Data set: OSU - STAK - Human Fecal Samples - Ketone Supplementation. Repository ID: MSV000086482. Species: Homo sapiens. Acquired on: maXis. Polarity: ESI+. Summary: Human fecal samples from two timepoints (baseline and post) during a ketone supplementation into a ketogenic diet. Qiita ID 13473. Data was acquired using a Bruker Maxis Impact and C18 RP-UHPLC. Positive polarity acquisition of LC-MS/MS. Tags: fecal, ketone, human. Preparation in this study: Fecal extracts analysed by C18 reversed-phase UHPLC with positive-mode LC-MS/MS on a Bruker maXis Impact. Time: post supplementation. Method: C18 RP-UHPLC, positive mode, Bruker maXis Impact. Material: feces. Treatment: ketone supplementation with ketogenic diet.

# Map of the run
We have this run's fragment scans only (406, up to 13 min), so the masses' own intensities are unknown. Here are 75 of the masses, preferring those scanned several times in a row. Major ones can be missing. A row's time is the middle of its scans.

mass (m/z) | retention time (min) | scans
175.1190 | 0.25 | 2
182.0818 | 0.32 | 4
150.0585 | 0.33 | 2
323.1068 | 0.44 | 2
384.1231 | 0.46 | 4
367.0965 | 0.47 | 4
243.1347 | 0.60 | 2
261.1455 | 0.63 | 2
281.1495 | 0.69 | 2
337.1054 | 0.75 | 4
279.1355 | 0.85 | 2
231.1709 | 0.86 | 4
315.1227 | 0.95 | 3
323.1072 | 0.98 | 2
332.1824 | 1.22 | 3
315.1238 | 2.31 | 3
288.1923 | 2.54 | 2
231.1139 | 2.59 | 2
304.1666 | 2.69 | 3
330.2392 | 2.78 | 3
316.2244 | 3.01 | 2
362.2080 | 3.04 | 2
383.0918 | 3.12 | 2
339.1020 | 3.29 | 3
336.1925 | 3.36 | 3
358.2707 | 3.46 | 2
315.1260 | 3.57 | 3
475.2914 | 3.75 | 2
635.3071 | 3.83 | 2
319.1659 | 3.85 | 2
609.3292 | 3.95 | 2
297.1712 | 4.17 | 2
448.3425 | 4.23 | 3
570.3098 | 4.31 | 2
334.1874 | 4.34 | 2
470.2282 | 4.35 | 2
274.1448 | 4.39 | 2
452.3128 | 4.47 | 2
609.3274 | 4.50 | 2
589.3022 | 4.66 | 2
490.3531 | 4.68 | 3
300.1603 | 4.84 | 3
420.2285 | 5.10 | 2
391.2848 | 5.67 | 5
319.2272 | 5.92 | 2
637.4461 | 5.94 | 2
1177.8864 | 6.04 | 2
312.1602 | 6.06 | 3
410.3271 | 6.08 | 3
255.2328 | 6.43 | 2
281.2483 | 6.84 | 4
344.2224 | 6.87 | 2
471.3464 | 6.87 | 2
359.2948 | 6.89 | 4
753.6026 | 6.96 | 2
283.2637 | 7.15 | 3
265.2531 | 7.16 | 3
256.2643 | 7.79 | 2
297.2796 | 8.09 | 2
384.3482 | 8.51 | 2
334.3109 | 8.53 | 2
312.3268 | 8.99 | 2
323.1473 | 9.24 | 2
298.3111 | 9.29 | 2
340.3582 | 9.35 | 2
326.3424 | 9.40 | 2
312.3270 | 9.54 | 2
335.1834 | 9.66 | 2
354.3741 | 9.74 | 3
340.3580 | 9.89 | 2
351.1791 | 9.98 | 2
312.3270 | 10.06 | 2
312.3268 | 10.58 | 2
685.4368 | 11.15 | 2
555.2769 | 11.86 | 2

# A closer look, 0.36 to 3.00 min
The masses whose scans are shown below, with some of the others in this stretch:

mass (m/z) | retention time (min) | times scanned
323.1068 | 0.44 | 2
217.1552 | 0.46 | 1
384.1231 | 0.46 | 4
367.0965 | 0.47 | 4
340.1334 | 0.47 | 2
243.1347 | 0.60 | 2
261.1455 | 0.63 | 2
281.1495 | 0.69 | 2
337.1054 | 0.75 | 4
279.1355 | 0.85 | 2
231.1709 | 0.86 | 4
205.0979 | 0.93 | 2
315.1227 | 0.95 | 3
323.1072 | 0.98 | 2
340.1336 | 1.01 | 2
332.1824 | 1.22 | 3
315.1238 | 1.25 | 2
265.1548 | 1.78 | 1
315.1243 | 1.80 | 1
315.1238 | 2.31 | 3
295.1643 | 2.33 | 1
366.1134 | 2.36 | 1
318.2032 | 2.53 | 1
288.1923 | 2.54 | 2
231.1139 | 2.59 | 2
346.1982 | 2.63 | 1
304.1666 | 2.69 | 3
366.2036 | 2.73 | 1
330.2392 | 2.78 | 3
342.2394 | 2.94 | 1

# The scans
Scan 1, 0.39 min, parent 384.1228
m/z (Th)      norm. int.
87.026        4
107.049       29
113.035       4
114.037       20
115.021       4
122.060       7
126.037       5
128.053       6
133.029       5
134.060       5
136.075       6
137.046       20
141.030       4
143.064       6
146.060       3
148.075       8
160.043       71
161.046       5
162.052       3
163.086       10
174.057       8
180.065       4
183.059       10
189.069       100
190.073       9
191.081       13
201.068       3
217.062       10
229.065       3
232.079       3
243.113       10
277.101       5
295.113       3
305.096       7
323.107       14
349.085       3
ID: [M+H]+ of C16H21N3O6S; a weak lead is amoxicilloic acid, CC1(C)SC(C(NC(=O)C(N)c2ccc(O)cc2)C(=O)O)NC1C(=O)O or something close to it. Confidence 0.59.
Fragment ions: 323.107: C15H19N2O4S+; 305.096: C15H17N2O3S+; 277.101: C14H17N2O2S+; 243.113: C14H15N2O2+; 217.062: C11H9N2O3+; 191.081: C10H11N2O2+; 183.059: C8H11N2OS+; 163.086: C9H11N2O+; 160.043: C6H10NO2S+; 148.075: C9H10NO+; 143.064: C6H11N2S+; 141.030: C5H5N2O3+; 136.075: C8H10NO+; 134.060: C8H8NO+; 133.029: C8H5O2+; 128.053: C6H10NS+; 126.037: C6H8NS+; 122.060: C7H8NO+; 115.021: C5H7OS+; 114.037: C5H8NS+; 107.049: C7H7O+

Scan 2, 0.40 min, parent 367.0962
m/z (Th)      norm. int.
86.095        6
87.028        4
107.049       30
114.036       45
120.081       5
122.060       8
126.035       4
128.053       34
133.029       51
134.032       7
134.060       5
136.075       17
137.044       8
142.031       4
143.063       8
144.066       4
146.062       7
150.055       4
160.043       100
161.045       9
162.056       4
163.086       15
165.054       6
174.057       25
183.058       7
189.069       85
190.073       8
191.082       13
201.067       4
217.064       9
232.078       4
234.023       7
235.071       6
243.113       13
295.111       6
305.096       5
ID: C16H19N2O6S+; most likely C16H18N2O6S as [M+H]+. No structure assigned. Confidence 0.89.
Fragment ions: 305.096: C15H17N2O3S+; 295.111: C14H19N2O3S+; 243.113: C14H15N2O2+; 235.071: C11H11N2O4+; 234.023: C11H8NO3S+; 217.064: C8H13N2O3S+; 201.067: C11H9N2O2+; 191.082: C10H11N2O2+; 183.058: C8H11N2OS+; 174.057: C7H12NO2S+; 165.054: C9H9O3+; 163.086: C9H11N2O+; 160.043: C6H10NO2S+; 150.055: C8H8NO2+; 144.066: C6H10NO3+; 143.063: C6H11N2S+; 137.044: C4H9O5+; 134.060: C8H8NO+; 133.029: C8H5O2+; 128.053: C6H10NS+; 122.060: C7H8NO+; 120.081: C8H10N+; 114.036: C5H8NS+; 107.049: C7H7O+

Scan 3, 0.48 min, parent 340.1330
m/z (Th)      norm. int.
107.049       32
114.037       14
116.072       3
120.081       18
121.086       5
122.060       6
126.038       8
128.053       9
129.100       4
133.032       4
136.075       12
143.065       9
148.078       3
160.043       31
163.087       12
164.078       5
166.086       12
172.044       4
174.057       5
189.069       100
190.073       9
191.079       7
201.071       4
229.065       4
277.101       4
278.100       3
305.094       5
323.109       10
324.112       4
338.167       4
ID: [M+H]+ of C15H21N3O4S; a weak lead is CC1(C)SC(CNC(=O)C(N)c2ccc(O)cc2)NC1C(=O)O or something close to it. Confidence 0.52. Class: Carboxylic acids and derivatives.
Possible structures for C15H21N3O4S [M+H]+ (probability): CC1(C)SC(CNC(=O)C(N)c2ccc(O)cc2)NC1C(=O)O (0.36); something else (0.64)
Fragment ions: 305.094: C15H17N2O3S+; 189.069: C7H13N2O2S+; 174.057: C7H12NO2S+; 172.044: C7H10NO2S+; 166.086: C9H12NO2+; 163.087: C9H11N2O+; 160.043: C6H10NO2S+; 143.065: C6H11N2S+; 136.075: C8H10NO+; 133.032: C5H9O2S+; 128.053: C6H10NS+; 126.038: C6H8NS+; 122.060: C7H8NO+; 120.081: C8H10N+; 114.037: C5H8NS+; 107.049: C7H7O+

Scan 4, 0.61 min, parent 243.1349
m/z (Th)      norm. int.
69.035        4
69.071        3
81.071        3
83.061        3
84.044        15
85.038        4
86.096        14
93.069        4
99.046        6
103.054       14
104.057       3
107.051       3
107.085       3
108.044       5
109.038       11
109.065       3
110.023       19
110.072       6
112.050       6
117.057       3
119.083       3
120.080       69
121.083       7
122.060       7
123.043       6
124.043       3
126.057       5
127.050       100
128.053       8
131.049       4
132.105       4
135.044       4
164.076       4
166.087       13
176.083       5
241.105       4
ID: C11H19N2O4+; most likely C11H18N2O4 as [M+H]+. No structure assigned. Confidence 0.77.
Possible structures for C11H18N2O4 [M+H]+ (probability): CCC(OC(C)CO)n1cc(C)c(=O)[nH]c1=O (0.08); 1-(3,6-dihydroxyhexyl)-5-methylpyrimidine-2,4-dione, Cc1cn(CCC(O)CCCO)c(=O)[nH]c1=O (0.03); something else (0.89)
Fragment ions: 166.087: C9H12NO2+; 135.044: C8H7O2+; 127.050: C5H7N2O2+; 122.060: C7H8NO+; 120.080: C8H10N+; 110.023: C5H4NO2+; 108.044: C6H6NO+; 103.054: C8H7+; 86.096: C5H12N+; 84.044: C4H6NO+

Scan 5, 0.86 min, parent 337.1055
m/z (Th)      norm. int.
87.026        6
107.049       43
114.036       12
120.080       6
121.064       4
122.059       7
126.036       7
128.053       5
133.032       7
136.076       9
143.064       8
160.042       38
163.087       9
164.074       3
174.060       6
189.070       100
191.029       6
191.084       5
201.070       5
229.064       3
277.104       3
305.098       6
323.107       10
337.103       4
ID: [M+Na]+ of C18H18O5; a weak lead is Diethylene glycol dibenzoate, O=C(OCCOCCOC(=O)c1ccccc1)c1ccccc1 or something close to it. Another ion of the same compound would help confirm this. Confidence 0.54.
Fragment ions: 337.103: precursor; 201.070: C16H9+; 189.070: C15H9+; 107.049: C7H7O+

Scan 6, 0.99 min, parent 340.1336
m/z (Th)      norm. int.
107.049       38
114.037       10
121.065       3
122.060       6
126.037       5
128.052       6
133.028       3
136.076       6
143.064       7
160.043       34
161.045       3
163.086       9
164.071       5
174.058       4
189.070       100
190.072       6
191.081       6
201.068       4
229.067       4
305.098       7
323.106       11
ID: [M+H]+ of C15H21N3O4S; a weak lead is CC1(C)SC(CNC(=O)C(N)c2ccc(O)cc2)NC1C(=O)O or something close to it. Confidence 0.52. Class: Carboxylic acids and derivatives.
Possible structures for C15H21N3O4S [M+H]+ (probability): CC1(C)SC(CNC(=O)C(N)c2ccc(O)cc2)NC1C(=O)O (0.37); something else (0.63)
Fragment ions: 323.106: C15H19N2O4S+; 191.081: C10H11N2O2+; 189.070: C7H13N2O2S+; 174.058: C7H12NO2S+; 164.071: C9H10NO2+; 163.086: C9H11N2O+; 160.043: C6H10NO2S+; 143.064: C6H11N2S+; 136.076: C8H10NO+; 128.052: C6H10NS+; 126.037: C6H8NS+; 122.060: C7H8NO+; 114.037: C5H8NS+; 107.049: C7H7O+

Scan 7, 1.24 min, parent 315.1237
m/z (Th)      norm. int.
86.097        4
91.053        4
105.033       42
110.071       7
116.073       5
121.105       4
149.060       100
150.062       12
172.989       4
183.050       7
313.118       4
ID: Likely Diethylene glycol dibenzoate, O=C(OCCOCCOC(=O)c1ccccc1)c1ccccc1 (C18H18O5, [M+H]+). This scan alone may not settle the call. Confidence 0.87.
Possible structures for C18H18O5 [M+H]+ (probability): Diethylene glycol dibenzoate, O=C(OCCOCCOC(=O)c1ccccc1)c1ccccc1 (0.87); something else (0.13)
Fragment ions: 149.060: C9H9O2+ (piece *CCOC(=O)c1ccccc1); 105.033: C7H5O+ benzoyl

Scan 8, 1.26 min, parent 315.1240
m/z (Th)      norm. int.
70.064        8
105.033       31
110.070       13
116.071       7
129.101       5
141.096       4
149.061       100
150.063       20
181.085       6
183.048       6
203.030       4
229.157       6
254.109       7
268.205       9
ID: Composition C18H19O5+; not identified further. This scan alone may not settle the call.

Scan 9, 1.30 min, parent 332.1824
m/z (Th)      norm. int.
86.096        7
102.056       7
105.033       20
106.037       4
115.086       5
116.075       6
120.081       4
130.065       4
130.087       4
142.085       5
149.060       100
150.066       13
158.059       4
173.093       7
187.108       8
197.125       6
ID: C14H26N3O6+; most likely C14H25N3O6 as [M+H]+. No structure assigned. This scan alone may not settle the call. Confidence 0.84.
Fragment ions: 187.108: C8H15N2O3+; 149.060: C9H9O2+; 120.081: C8H10N+; 115.086: C5H11N2O+; 105.033: C7H5O+; 102.056: C4H8NO2+; 86.096: C5H12N+

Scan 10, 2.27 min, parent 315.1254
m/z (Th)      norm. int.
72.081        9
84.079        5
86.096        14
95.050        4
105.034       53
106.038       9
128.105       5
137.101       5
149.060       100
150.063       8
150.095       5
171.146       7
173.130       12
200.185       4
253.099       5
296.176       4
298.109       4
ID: Small ions: 86.096 C5H12N+, 72.081 C4H10N+. Formula: undetermined. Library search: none.

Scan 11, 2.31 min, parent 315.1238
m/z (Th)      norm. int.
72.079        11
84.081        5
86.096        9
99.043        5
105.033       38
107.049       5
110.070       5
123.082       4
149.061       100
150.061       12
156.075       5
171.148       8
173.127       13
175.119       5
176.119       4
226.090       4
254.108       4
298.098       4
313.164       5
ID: Likely Diethylene glycol dibenzoate, O=C(OCCOCCOC(=O)c1ccccc1)c1ccccc1 (C18H18O5, [M+H]+). This scan alone may not settle the call. Confidence 0.74.
Possible structures for C18H18O5 [M+H]+ (probability): Diethylene glycol dibenzoate, O=C(OCCOCCOC(=O)c1ccccc1)c1ccccc1 (0.74); something else (0.26)
Fragment ions: 149.061: C9H9O2+ (piece *CCOC(=O)c1ccccc1); 107.049: C7H7O+ (piece *C(=O)c1ccccc1); 105.033: C7H5O+ benzoyl; 99.043: C5H7O2+

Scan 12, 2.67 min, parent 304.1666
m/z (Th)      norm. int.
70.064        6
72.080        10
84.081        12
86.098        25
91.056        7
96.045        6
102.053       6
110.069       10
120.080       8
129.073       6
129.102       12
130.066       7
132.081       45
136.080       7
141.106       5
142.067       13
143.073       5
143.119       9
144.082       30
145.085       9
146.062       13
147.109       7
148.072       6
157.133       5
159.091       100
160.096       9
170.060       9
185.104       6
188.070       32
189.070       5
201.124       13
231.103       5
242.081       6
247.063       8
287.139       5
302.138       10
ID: Likely tryptophylvaline, CC(C)C(NC(=O)C(N)Cc1c[nH]c2ccccc12)C(=O)O or a close isomer (C16H21N3O3, [M+H]+). Confidence 0.70. Class: Carboxylic acids and derivatives.
Fragment ions: 287.139: C16H19N2O3+; 201.124: C9H17N2O3+; 189.070: C15H9+; 188.070: C11H10NO2+; 170.060: C11H8NO+; 159.091: C10H11N2+; 157.133: C8H17N2O+; 148.072: C4H10N3O3+; 143.119: C7H15N2O+; 132.081: C9H10N+; 130.066: C9H8N+; 129.102: C6H13N2O+; 120.080: C8H10N+; 96.045: C5H6NO+; 84.081: C5H10N+; 72.080: C4H10N+

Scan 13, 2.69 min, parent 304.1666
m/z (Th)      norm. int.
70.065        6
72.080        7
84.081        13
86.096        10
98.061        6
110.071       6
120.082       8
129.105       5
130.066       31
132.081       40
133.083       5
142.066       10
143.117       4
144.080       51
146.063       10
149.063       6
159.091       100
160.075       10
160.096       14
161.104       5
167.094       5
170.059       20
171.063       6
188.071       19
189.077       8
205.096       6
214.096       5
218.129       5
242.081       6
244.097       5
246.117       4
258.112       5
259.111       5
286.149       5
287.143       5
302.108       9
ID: [M+H]+ of C16H21N3O3; a weak lead is tryptophylvaline, CC(C)C(NC(=O)C(N)Cc1c[nH]c2ccccc12)C(=O)O or something close to it. Confidence 0.69. Class: Carboxylic acids and derivatives.
Fragment ions: 258.112: C15H16NO3+; 244.097: C14H14NO3+; 218.129: C12H16N3O+; 205.096: C11H13N2O2+; 188.071: C11H10NO2+; 170.059: C11H8NO+; 160.075: C10H10NO+; 159.091: C10H11N2+; 144.080: C10H10N+; 143.117: C7H15N2O+; 142.066: C10H8N+; 132.081: C9H10N+; 130.066: C9H8N+; 110.071: C5H8N3+; 86.096: C5H12N+; 84.081: C5H10N+; 70.065: C4H8N+

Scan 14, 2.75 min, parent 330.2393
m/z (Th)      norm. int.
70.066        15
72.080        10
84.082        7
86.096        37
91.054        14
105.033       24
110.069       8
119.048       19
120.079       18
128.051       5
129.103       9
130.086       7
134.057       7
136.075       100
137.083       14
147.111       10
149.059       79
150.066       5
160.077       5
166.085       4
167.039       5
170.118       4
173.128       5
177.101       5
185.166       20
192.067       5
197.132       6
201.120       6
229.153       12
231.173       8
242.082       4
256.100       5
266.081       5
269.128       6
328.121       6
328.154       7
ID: Tentative composition C16H32N3O4+. Confidence 0.69.
Fragment ions: 197.132: C15H17+; 185.166: C10H21N2O+; 177.101: C10H13N2O+; 173.128: C8H17N2O2+; 170.118: C9H16NO2+; 166.085: C9H12NO2+; 150.066: C7H8N3O+; 149.059: C9H9O2+; 137.083: C8H11NO+•; 136.075: C8H10NO+; 130.086: C6H12NO2+; 129.103: C6H13N2O+; 119.048: C8H7O+; 105.033: C7H5O+; 91.054: C7H7+; 86.096: C5H12N+; 72.080: C4H10N+; 70.066: C4H8N+

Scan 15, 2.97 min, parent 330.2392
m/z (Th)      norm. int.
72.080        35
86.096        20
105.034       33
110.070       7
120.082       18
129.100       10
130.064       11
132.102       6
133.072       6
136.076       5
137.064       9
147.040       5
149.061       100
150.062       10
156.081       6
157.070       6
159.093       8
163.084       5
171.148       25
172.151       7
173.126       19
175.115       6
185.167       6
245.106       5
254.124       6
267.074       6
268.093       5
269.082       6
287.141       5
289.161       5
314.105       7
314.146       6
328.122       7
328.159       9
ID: C16H32N3O4+; most likely C16H31N3O4 as [M+H]+. No structure assigned. This scan alone may not settle the call. Confidence 0.88.
Possible structures for C16H31N3O4 [M+H]+ (probability): Leu-Val-Val, CC(C)CC(N)C(=O)NC(C(=O)NC(C(=O)O)C(C)C)C(C)C (0.06); Ile-Val-Val, CCC(C)C(N)C(=O)NC(C(=O)NC(C(=O)O)C(C)C)C(C)C (0.04); Val-Leu-Val, CC(C)CC(NC(=O)C(N)C(C)C)C(=O)NC(C(=O)O)C(C)C (0.04); something else (0.86)
Fragment ions: 171.148: C9H19N2O+; 156.081: C11H10N+; 147.040: C4H7N2O4+; 136.076: C8H10NO+; 132.102: C6H14NO2+; 130.064: C9H8N+; 120.082: C8H10N+; 110.070: C5H8N3+; 105.034: C7H5O+; 86.096: C5H12N+; 72.080: C4H10N+

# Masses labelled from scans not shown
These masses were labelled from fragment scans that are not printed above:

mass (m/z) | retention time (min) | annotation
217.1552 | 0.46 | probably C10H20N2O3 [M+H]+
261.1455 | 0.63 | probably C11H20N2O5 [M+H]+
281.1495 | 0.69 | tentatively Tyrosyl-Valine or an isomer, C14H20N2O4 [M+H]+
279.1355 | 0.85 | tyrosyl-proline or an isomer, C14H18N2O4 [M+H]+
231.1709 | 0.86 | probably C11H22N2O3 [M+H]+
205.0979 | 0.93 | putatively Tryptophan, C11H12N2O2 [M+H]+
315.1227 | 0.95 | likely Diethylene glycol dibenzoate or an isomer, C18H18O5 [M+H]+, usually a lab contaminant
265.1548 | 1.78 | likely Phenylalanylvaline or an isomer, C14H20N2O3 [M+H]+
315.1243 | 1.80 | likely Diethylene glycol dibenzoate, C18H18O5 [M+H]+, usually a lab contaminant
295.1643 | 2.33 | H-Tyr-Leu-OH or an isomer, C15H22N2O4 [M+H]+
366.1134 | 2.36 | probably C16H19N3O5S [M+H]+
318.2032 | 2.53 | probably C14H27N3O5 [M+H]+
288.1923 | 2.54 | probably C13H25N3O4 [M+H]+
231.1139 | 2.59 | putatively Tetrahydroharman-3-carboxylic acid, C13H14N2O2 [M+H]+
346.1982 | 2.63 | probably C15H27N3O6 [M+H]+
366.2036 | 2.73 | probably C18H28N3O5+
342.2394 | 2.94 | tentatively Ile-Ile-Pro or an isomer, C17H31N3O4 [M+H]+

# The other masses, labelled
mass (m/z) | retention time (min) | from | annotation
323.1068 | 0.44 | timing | probably [M+H-NH3]+ of the molecule that gives 340.1334 (tentatively CC1(C)SC(CNC(=O)C(N)c2ccc(O)cc2)NC1C(=O)O or an isomer)
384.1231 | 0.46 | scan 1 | tentatively amoxicilloic acid or an isomer, C16H21N3O6S [M+H]+
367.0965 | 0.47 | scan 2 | probably C16H18N2O6S [M+H]+
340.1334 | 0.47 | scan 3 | tentatively CC1(C)SC(CNC(=O)C(N)c2ccc(O)cc2)NC1C(=O)O or an isomer, C15H21N3O4S [M+H]+
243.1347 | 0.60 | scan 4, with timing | probably [M+H-H2O]+ of the molecule that gives 261.1455 (C11H20N2O5)
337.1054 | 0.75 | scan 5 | tentatively Diethylene glycol dibenzoate or an isomer, C18H18O5 [M+Na]+, usually a lab contaminant
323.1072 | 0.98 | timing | probably [M+H-NH3]+ of the molecule that gives 340.1336 (tentatively CC1(C)SC(CNC(=O)C(N)c2ccc(O)cc2)NC1C(=O)O or an isomer)
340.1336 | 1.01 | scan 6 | tentatively CC1(C)SC(CNC(=O)C(N)c2ccc(O)cc2)NC1C(=O)O or an isomer, C15H21N3O4S [M+H]+
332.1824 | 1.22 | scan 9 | probably C14H25N3O6 [M+H]+
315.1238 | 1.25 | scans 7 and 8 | likely Diethylene glycol dibenzoate, C18H18O5 [M+H]+, usually a lab contaminant
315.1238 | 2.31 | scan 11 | likely Diethylene glycol dibenzoate, C18H18O5 [M+H]+, usually a lab contaminant
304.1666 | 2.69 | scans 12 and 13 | likely tryptophylvaline or an isomer, C16H21N3O3 [M+H]+
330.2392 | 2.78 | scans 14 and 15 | probably C16H31N3O4 [M+H]+

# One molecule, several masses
- At 0.47 min, 2 masses probably come from one molecule, tentatively CC1(C)SC(CNC(=O)C(N)c2ccc(O)cc2)NC1C(=O)O or an isomer (C15H21N3O4S): 340.1334 [M+H]+ and 323.1068 [M+H-NH3]+.
- At 0.63 min, 2 masses probably come from one molecule, C11H20N2O5: 261.1455 [M+H]+ and 243.1347 [M+H-H2O]+.
- At 1.01 min, 2 masses probably come from one molecule, tentatively CC1(C)SC(CNC(=O)C(N)c2ccc(O)cc2)NC1C(=O)O or an isomer (C15H21N3O4S): 340.1336 [M+H]+ and 323.1072 [M+H-NH3]+.